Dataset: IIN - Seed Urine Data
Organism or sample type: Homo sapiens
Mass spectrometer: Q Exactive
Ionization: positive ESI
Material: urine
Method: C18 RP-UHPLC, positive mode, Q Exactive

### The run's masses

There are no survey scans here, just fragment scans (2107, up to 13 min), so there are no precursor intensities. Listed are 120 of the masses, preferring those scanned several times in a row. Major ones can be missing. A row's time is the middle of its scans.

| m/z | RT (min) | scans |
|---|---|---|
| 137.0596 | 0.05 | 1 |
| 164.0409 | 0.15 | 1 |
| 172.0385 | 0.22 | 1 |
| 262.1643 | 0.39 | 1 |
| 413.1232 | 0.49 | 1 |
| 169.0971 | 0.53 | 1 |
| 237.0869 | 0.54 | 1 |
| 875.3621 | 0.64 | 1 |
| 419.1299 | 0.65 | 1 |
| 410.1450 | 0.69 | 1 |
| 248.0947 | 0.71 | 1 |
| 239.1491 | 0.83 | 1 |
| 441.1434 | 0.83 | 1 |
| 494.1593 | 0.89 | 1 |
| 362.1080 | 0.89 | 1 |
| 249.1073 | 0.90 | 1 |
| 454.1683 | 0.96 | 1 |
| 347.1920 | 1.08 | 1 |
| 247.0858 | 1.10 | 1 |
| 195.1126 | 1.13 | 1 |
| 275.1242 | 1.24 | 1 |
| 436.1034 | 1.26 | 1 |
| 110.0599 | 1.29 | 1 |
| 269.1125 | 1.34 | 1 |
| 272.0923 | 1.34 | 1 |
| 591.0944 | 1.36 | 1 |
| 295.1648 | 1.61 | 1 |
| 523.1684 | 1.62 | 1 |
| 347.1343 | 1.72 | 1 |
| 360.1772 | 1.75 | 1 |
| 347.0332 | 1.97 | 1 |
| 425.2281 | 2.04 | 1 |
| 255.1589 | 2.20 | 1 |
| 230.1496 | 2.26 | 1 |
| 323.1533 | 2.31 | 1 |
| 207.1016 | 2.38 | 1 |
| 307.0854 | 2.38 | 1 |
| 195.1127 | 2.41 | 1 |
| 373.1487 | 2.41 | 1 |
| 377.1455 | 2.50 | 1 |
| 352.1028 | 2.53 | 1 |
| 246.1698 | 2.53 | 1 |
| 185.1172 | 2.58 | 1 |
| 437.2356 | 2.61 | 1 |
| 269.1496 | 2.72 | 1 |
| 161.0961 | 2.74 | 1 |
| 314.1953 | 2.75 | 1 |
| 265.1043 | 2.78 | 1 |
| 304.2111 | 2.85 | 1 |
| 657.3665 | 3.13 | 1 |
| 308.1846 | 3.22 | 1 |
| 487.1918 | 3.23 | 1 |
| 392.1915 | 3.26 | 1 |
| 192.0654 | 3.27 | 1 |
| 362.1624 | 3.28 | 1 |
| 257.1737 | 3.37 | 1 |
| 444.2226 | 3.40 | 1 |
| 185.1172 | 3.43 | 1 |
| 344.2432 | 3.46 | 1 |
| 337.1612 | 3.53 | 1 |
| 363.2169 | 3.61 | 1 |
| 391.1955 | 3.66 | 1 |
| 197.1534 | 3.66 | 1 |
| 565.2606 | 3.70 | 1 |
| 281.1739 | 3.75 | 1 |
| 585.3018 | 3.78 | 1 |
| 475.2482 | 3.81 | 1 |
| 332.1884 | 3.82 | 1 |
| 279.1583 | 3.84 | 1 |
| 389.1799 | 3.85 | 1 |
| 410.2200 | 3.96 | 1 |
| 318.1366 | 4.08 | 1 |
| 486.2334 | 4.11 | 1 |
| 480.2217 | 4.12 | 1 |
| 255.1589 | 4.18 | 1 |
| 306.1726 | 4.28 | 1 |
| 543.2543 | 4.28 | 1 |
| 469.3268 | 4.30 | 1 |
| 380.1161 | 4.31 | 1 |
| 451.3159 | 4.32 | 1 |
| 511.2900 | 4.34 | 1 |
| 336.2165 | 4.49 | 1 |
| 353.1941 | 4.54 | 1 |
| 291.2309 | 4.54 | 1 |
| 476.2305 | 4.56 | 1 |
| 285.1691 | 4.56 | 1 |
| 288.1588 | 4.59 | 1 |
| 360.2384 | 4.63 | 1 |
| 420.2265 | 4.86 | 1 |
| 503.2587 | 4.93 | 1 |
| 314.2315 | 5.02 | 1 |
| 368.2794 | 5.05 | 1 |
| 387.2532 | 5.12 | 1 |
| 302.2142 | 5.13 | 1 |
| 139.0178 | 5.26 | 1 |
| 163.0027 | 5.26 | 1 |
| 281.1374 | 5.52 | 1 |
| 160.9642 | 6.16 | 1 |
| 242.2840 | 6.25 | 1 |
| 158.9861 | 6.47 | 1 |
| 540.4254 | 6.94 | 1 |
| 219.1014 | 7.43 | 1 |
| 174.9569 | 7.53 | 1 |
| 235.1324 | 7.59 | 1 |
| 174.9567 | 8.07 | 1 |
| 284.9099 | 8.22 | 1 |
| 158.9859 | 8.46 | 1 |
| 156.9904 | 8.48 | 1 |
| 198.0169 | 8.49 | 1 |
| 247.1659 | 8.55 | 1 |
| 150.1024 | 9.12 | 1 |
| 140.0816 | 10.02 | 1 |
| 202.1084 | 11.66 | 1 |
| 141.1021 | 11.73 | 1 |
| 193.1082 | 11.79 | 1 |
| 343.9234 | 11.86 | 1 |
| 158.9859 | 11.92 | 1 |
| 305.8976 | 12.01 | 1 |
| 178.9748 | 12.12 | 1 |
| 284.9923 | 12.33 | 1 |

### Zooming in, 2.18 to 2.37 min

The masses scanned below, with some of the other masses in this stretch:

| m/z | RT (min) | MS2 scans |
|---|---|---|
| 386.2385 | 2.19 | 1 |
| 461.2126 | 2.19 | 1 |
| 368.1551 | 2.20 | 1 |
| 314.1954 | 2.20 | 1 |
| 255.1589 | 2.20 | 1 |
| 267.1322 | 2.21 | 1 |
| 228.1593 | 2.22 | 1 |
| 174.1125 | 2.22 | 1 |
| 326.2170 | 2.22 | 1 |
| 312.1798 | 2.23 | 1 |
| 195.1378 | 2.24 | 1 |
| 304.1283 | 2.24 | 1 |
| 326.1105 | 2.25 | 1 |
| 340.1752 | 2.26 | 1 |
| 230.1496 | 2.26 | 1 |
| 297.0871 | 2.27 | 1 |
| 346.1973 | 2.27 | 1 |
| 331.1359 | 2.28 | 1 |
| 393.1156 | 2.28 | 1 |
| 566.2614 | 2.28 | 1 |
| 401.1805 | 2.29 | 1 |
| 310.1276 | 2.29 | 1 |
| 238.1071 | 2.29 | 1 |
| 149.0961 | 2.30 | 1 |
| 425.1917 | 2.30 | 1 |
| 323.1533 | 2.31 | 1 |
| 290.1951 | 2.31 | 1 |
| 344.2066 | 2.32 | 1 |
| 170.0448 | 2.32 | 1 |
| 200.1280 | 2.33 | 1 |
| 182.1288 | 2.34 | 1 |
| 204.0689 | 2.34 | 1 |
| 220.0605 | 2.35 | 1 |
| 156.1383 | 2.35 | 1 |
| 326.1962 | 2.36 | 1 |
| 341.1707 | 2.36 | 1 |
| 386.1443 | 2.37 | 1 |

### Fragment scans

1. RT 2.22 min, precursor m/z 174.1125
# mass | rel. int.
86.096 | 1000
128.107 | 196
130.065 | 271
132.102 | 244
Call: Tentatively N-acetyl-l-leucine, CC(=O)NC(CC(C)C)C(=O)O or a related isomer (C8H15NO3, [M+H]+). Likely class: Carboxylic acids and derivatives.
Peaks:
- 132.102 C6H14NO2+ loss of C2H2O
- 128.107 C7H14NO+ loss of CH2O2
- 86.096 C5H12N+ loss of C3H4O3

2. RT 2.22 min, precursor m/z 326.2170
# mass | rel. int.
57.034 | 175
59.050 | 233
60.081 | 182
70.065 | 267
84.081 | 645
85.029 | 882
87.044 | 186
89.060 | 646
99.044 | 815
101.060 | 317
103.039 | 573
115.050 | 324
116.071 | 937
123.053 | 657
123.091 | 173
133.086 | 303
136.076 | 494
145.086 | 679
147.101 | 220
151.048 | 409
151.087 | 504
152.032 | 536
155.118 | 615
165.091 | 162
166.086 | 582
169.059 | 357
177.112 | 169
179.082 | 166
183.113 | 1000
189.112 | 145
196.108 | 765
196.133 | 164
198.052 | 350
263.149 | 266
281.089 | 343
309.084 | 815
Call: Composition C14H32NO7+; not identified further. Another ion of the same compound would help confirm this.
Peaks:
- 263.149 C12H23O6+
- 196.133 C11H18NO2+
- 177.112 C8H17O4+
- 166.086 C9H12NO2+
- 165.091 C10H13O2+
- 147.101 C7H15O3+
- 145.086 C7H13O3+
- 136.076 C8H10NO+
- 133.086 C6H13O3+
- 116.071 C5H10NO2+
- 103.039 C4H7O3+
- 101.060 C5H9O2+
- 99.044 C5H7O2+
- 89.060 C4H9O2+
- 87.044 C4H7O2+
- 85.029 C4H5O2+
- 84.081 C5H10N+
- 70.065 C4H8N+
- 60.081 C3H10N+
- 59.050 C3H7O+
- 57.034 C3H5O+

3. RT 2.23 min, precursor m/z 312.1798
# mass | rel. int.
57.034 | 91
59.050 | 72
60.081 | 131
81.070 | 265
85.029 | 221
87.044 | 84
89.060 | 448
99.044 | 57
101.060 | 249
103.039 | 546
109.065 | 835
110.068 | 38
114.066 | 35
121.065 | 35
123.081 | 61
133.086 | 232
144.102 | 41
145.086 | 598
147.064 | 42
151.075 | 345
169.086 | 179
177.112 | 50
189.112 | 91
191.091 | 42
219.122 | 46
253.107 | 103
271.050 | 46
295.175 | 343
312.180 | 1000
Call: Tentative composition C16H26NO5+.
Peaks:
- 312.180 precursor
- 253.107 C13H17O5+ loss of C3H9N
- 219.122 C10H19O5+ loss of C6H7N
- 191.091 C8H15O5+
- 189.112 C9H17O4+
- 177.112 C8H17O4+
- 169.086 C9H13O3+
- 151.075 C9H11O2+
- 147.064 C6H11O4+
- 145.086 C7H13O3+
- 144.102 C7H14NO2+
- 133.086 C6H13O3+
- 123.081 C8H11O+
- 121.065 C8H9O+
- 109.065 C7H9O+
- 103.039 C4H7O3+
- 101.060 C5H9O2+
- 99.044 C5H7O2+
- 89.060 C4H9O2+
- 87.044 C4H7O2+
- 85.029 C4H5O2+
- 81.070 C6H9+
- 60.081 C3H10N+
- 59.050 C3H7O+
- 57.034 C3H5O+

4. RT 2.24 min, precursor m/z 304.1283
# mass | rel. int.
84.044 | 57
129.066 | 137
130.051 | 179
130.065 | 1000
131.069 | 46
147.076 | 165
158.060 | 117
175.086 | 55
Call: [M+H]+ of C15H17N3O4, probably indol-3-ylacetylglutamine, NC(=O)CCC(NC(=O)Cc1c[nH]c2ccccc12)C(=O)O. Likely class: Carboxylic acids and derivatives.
Peaks:
- 175.086 C10H11N2O+
- 158.060 C10H8NO+
- 147.076 C5H11N2O3+
- 130.065 C9H8N+ indolylmethyl (quinolinium)
- 130.051 C5H8NO3+
- 129.066 C5H9N2O2+
- 84.044 C4H6NO+
Ranked candidates for C15H17N3O4 [M+H]+:
- indol-3-ylacetylglutamine, NC(=O)CCC(NC(=O)Cc1c[nH]c2ccccc12)C(=O)O: 72%
- not listed: 28%

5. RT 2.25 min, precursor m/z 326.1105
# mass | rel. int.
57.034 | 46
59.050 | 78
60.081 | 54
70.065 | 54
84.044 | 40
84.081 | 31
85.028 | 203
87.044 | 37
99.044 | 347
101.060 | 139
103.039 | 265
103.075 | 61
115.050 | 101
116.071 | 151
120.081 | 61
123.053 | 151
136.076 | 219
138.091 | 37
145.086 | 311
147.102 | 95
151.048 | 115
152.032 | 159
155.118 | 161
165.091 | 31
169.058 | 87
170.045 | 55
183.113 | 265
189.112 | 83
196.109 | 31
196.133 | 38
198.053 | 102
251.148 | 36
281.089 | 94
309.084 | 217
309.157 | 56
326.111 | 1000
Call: Comes out with scan 4, and the two masses fit one molecule, C15H17N3O4, as [M+H]+ there and [M+Na]+ here. Tentatively indol-3-ylacetylglutamine, NC(=O)CCC(NC(=O)Cc1c[nH]c2ccccc12)C(=O)O or a related isomer (C15H17N3O4, [M+Na]+). Likely class: Carboxylic acids and derivatives.
Peaks:
- 326.111 precursor
- 309.084 C15H14N2NaO4+ loss of NH3
- 281.089 C14H14N2NaO3+ loss of CH3NO
- 198.053 C10H9NNaO2+
- 183.113 C9H15N2O2+
- 170.045 C7H8NO4+
- 169.058 C5H10N2NaO3+
- 165.091 C10H13O2+
- 152.032 C5H7NNaO3+
- 151.048 C5H8N2NaO2+
- 145.086 C7H13O3+
- 138.091 C8H12NO+
- 136.076 C8H10NO+
- 123.053 C4H8N2NaO+
- 120.081 C8H10N+
- 116.071 C5H10NO2+
- 115.050 C4H7N2O2+
- 103.075 C5H11O2+
- 103.039 C4H7O3+
- 101.060 C5H9O2+
- 99.044 C5H7O2+
- 87.044 C4H7O2+
- 85.028 C4H5O2+
- 84.081 C5H10N+
- 84.044 C4H6NO+
- 70.065 C4H8N+
- 60.081 C3H10N+
- 59.050 C3H7O+
- 57.034 C3H5O+
Ranked candidates for C15H17N3O4 [M+Na]+:
- indol-3-ylacetylglutamine, NC(=O)CCC(NC(=O)Cc1c[nH]c2ccccc12)C(=O)O: 32%
- not listed: 68%

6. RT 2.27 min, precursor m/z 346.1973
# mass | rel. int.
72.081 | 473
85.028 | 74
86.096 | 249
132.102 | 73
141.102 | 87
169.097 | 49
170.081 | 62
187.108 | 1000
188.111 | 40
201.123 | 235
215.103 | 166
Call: Tentatively Asp-Val-Leu, CC(C)CC(NC(=O)C(NC(=O)C(N)CC(=O)O)C(C)C)C(=O)O or a related isomer (C15H27N3O6, [M+H]+).
Peaks:
- 215.103 C9H15N2O4+
- 201.123 C9H17N2O3+
- 187.108 C8H15N2O3+
- 170.081 C8H12NO3+
- 169.097 C8H13N2O2+
- 141.102 C7H13N2O+
- 132.102 C6H14NO2+
- 86.096 C5H12N+
- 85.028 C4H5O2+
- 72.081 C4H10N+

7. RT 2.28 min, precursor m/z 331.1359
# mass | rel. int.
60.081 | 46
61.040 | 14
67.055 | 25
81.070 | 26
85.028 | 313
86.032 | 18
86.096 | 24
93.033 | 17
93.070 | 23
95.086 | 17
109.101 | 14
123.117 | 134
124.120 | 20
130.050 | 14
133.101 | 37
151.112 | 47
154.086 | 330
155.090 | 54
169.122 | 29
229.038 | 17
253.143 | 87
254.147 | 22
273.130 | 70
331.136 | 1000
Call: Tentative composition C13H24NaO8+. Another ion of the same compound would help confirm this.
Peaks:
- 331.136 precursor
- 273.130 C11H22NaO6+ loss of C2H2O2
- 169.122 C10H17O2+
- 151.112 C10H15O+
- 133.101 C10H13+
- 123.117 C9H15+
- 109.101 C8H13+
- 95.086 C7H11+
- 93.070 C7H9+
- 93.033 C6H5O+
- 85.028 C4H5O2+
- 81.070 C6H9+
- 67.055 C5H7+

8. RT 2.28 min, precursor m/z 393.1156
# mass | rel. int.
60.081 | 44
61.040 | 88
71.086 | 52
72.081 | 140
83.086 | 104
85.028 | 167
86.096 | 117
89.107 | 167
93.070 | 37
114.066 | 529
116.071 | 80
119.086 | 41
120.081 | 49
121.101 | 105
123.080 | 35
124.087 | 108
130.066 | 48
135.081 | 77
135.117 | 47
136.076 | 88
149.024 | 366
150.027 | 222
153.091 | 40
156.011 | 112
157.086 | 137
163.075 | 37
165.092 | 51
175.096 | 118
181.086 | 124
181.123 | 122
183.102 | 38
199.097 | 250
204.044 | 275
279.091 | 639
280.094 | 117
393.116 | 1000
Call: Low-mass fragments fit 165.092 C10H13O2+, 135.117 C10H15+, 135.081 C9H11O+, 130.066 C9H8N+, 124.087 C6H10N3+, 121.101 C9H13+, 120.081 C8H10N+, 119.086 C9H11+, 116.071 C5H10NO2+, 93.070 C7H9+, 89.107 C4H13N2+, 86.096 C5H12N+, 85.028 C4H5O2+, 83.086 C6H11+, 72.081 C4H10N+, 71.086 C5H11+, 60.081 C3H10N+. Formula: undetermined. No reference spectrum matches.

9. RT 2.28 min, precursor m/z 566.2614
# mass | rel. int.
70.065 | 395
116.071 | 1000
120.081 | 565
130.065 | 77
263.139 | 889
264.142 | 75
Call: Tentative composition C29H36N5O7+.
Peaks:
- 263.139 C14H19N2O3+
- 130.065 C9H8N+
- 120.081 C8H10N+
- 116.071 C5H10NO2+
- 70.065 C4H8N+

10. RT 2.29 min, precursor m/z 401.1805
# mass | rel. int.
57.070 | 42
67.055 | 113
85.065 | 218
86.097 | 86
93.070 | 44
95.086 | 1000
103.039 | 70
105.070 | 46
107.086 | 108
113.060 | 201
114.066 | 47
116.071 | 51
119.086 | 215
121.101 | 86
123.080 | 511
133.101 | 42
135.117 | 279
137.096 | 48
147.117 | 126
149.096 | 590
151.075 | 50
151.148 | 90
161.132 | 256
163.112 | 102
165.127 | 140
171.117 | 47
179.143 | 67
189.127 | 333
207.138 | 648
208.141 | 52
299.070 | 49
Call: C19H29O9+; most likely C19H28O9 as [M+H]+. No structure assigned.
Peaks:
- 207.138 C13H19O2+
- 189.127 C13H17O+
- 179.143 C12H19O+
- 171.117 C13H15+
- 165.127 C11H17O+
- 163.112 C11H15O+
- 161.132 C12H17+
- 151.148 C11H19+
- 151.075 C9H11O2+
- 149.096 C10H13O+
- 147.117 C11H15+
- 137.096 C9H13O+
- 135.117 C10H15+
- 133.101 C10H13+
- 123.080 C8H11O+
- 121.101 C9H13+
- 119.086 C9H11+
- 113.060 C6H9O2+
- 107.086 C8H11+
- 105.070 C8H9+
- 103.039 C4H7O3+
- 95.086 C7H11+
- 93.070 C7H9+
- 85.065 C5H9O+
- 67.055 C5H7+
- 57.070 C4H9+

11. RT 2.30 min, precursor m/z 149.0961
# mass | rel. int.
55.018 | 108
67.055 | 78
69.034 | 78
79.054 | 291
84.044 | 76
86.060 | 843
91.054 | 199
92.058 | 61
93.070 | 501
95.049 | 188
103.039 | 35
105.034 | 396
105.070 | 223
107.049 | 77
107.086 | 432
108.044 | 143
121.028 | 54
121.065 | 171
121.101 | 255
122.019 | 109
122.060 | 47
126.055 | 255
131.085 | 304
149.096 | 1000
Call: Composition C10H13O+; not identified further.
Peaks:
- 149.096 precursor
- 131.085 C10H11+ loss of H2O
- 121.101 C9H13+ loss of CO
- 121.065 C8H9O+ loss of C2H4
- 107.086 C8H11+ loss of C2H2O
- 107.049 C7H7O+ loss of C3H6
- 105.070 C8H9+ loss of C2H4O
- 105.034 C7H5O+ loss of C3H8
- 95.049 C6H7O+ loss of C4H6
- 93.070 C7H9+ loss of C3H4O
- 91.054 C7H7+ loss of C3H6O
- 79.054 C6H7+ loss of C4H6O
- 69.034 C4H5O+ loss of C6H8
- 67.055 C5H7+ loss of C5H6O
- 55.018 C3H3O+ loss of C7H10

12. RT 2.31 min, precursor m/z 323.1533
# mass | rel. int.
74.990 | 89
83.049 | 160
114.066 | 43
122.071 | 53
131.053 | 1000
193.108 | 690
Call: Candidate ion formulas, none certain: C15H23N4O2S+, score 0.63. Top candidate: [M+H]+ of C15H22N4O2S. If C15H23N4O2S+: peaks explained: 193.108 C9H13N4O+, 131.053 C6H11OS+, 122.071 C6H8N3+, 114.066 C4H8N3O+, 83.049 C5H7O+, 74.990 C2H3OS+. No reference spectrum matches.

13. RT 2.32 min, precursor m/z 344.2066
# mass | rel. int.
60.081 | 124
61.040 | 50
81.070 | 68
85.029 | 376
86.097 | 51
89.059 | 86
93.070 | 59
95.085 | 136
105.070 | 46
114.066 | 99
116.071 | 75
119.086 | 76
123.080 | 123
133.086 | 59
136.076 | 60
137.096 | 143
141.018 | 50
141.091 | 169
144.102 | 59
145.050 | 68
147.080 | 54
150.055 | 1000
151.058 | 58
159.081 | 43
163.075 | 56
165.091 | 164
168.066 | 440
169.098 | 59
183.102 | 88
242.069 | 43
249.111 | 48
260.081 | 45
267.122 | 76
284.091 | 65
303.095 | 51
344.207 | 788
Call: A weak lead: CAR 10:2;O2, C17H29NO6, [M+H]+.
Peaks:
- 344.207 precursor
- 267.122 C14H19O5+
- 249.111 C14H17O4+
- 183.102 C10H15O3+
- 168.066 C8H10NO3+
- 165.091 C10H13O2+
- 163.075 C10H11O2+
- 159.081 C11H11O+
- 150.055 C8H8NO2+
- 147.080 C10H11O+
- 145.050 C6H9O4+
- 144.102 C7H14NO2+
- 141.091 C8H13O2+
- 141.018 C6H5O4+
- 137.096 C9H13O+
- 136.076 C8H10NO+
- 133.086 C6H13O3+
- 123.080 C8H11O+
- 119.086 C9H11+
- 116.071 C5H10NO2+
- 105.070 C8H9+
- 95.085 C7H11+
- 93.070 C7H9+
- 89.059 C4H9O2+
- 86.097 C5H12N+
- 85.029 C4H5O2+
- 81.070 C6H9+
- 60.081 C3H10N+

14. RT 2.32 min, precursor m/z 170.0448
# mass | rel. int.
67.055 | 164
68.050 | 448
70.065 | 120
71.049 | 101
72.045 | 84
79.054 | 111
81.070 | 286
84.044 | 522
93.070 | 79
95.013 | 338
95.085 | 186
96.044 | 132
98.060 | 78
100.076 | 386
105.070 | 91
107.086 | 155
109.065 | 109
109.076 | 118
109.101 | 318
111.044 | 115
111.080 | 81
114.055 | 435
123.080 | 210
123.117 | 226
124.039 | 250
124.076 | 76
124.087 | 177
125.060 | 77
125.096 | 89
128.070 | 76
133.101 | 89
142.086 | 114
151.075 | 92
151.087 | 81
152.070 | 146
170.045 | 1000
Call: C7H8NO4+; most likely C7H7NO4 as [M+H]+. No structure assigned.

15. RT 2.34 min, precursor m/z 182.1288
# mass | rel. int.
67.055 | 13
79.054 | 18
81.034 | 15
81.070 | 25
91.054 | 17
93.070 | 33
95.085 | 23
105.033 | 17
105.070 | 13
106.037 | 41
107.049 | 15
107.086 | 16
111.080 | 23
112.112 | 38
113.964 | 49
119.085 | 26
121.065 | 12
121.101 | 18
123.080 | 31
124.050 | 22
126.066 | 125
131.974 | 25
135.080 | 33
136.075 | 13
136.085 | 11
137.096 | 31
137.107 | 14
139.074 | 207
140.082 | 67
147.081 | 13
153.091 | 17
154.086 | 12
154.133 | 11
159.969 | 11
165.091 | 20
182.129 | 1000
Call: C9H16N3O+; most likely C9H15N3O as [M+H]+. No structure assigned.
Peaks:
- 182.129 precursor
- 154.133 C8H16N3+ loss of CO
- 140.082 C6H10N3O+ loss of C3H6
- 139.074 C6H9N3O+•
- 137.107 C8H13N2+ loss of CH3NO
- 136.075 C8H10NO+ loss of CH6N2
- 126.066 C5H8N3O+ loss of C4H8
- 124.050 C5H6N3O+ loss of C4H10
- 123.080 C8H11O+ loss of CH5N3
- 121.065 C8H9O+ loss of CH7N3
- 112.112 C7H14N+ loss of C2H2N2O
- 111.080 C7H11O+ loss of C2H5N3
- 107.086 C8H11+ loss of CH5N3O
- 107.049 C7H7O+ loss of C2H9N3
- 105.070 C8H9+ loss of CH7N3O
- 95.085 C7H11+ loss of C2H5N3O
- 93.070 C7H9+ loss of C2H7N3O
- 91.054 C7H7+ loss of C2H9N3O
- 81.070 C6H9+
- 81.034 C5H5O+
- 79.054 C6H7+
- 67.055 C5H7+

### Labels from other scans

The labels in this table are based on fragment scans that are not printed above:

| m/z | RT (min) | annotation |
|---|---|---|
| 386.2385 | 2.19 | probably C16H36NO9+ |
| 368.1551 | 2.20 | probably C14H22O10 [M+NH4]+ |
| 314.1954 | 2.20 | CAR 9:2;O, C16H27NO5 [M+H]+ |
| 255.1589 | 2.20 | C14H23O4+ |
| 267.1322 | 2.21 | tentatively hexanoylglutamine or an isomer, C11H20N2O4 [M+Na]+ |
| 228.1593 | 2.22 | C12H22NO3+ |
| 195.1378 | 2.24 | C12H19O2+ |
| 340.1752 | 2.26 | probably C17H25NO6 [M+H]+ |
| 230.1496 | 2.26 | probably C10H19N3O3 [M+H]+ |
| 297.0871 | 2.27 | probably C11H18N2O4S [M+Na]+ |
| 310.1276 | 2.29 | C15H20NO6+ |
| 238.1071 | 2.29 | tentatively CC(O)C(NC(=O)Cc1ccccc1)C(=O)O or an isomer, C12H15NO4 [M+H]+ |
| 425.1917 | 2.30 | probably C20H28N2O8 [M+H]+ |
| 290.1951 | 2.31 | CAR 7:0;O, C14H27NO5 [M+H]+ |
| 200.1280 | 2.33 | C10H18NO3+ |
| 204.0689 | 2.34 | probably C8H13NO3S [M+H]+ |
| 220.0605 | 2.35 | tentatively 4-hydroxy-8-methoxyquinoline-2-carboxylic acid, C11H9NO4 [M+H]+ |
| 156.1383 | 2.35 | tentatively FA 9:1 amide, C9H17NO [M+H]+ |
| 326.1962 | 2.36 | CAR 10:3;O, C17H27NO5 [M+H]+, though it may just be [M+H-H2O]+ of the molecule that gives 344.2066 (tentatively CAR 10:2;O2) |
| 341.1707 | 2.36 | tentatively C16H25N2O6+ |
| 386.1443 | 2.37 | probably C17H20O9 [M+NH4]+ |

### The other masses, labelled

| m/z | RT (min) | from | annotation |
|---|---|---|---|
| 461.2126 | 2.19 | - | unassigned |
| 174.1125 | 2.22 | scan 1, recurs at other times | tentatively N-acetyl-l-leucine or an isomer, C8H15NO3 [M+H]+ (perhaps background, or a peak's tail) |
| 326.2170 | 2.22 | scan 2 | probably C14H32NO7+ |
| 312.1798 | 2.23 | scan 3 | tentatively C16H26NO5+ |
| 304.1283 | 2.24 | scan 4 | likely indol-3-ylacetylglutamine, C15H17N3O4 [M+H]+ |
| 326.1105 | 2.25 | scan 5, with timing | probably [M+Na]+ of the molecule that gives 304.1283 (likely indol-3-ylacetylglutamine) |
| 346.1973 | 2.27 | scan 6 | tentatively Asp-Val-Leu or an isomer, C15H27N3O6 [M+H]+ |
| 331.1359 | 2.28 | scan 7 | tentatively C13H24NaO8+ |
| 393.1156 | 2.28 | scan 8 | unassigned |
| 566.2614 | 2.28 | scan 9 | tentatively C29H36N5O7+ |
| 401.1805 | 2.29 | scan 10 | probably C19H28O9 [M+H]+ |
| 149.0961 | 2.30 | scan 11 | C10H13O+ |
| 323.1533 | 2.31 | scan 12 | unassigned |
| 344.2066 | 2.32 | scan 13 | tentatively CAR 10:2;O2, C17H29NO6 [M+H]+ |
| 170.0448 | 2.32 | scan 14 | probably C7H7NO4 [M+H]+ |
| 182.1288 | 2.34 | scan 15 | probably C9H15N3O [M+H]+ |

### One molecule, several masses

- At 2.24 min, 2 masses probably come from one molecule, likely indol-3-ylacetylglutamine (C15H17N3O4): 304.1283 [M+H]+ and 326.1105 [M+Na]+.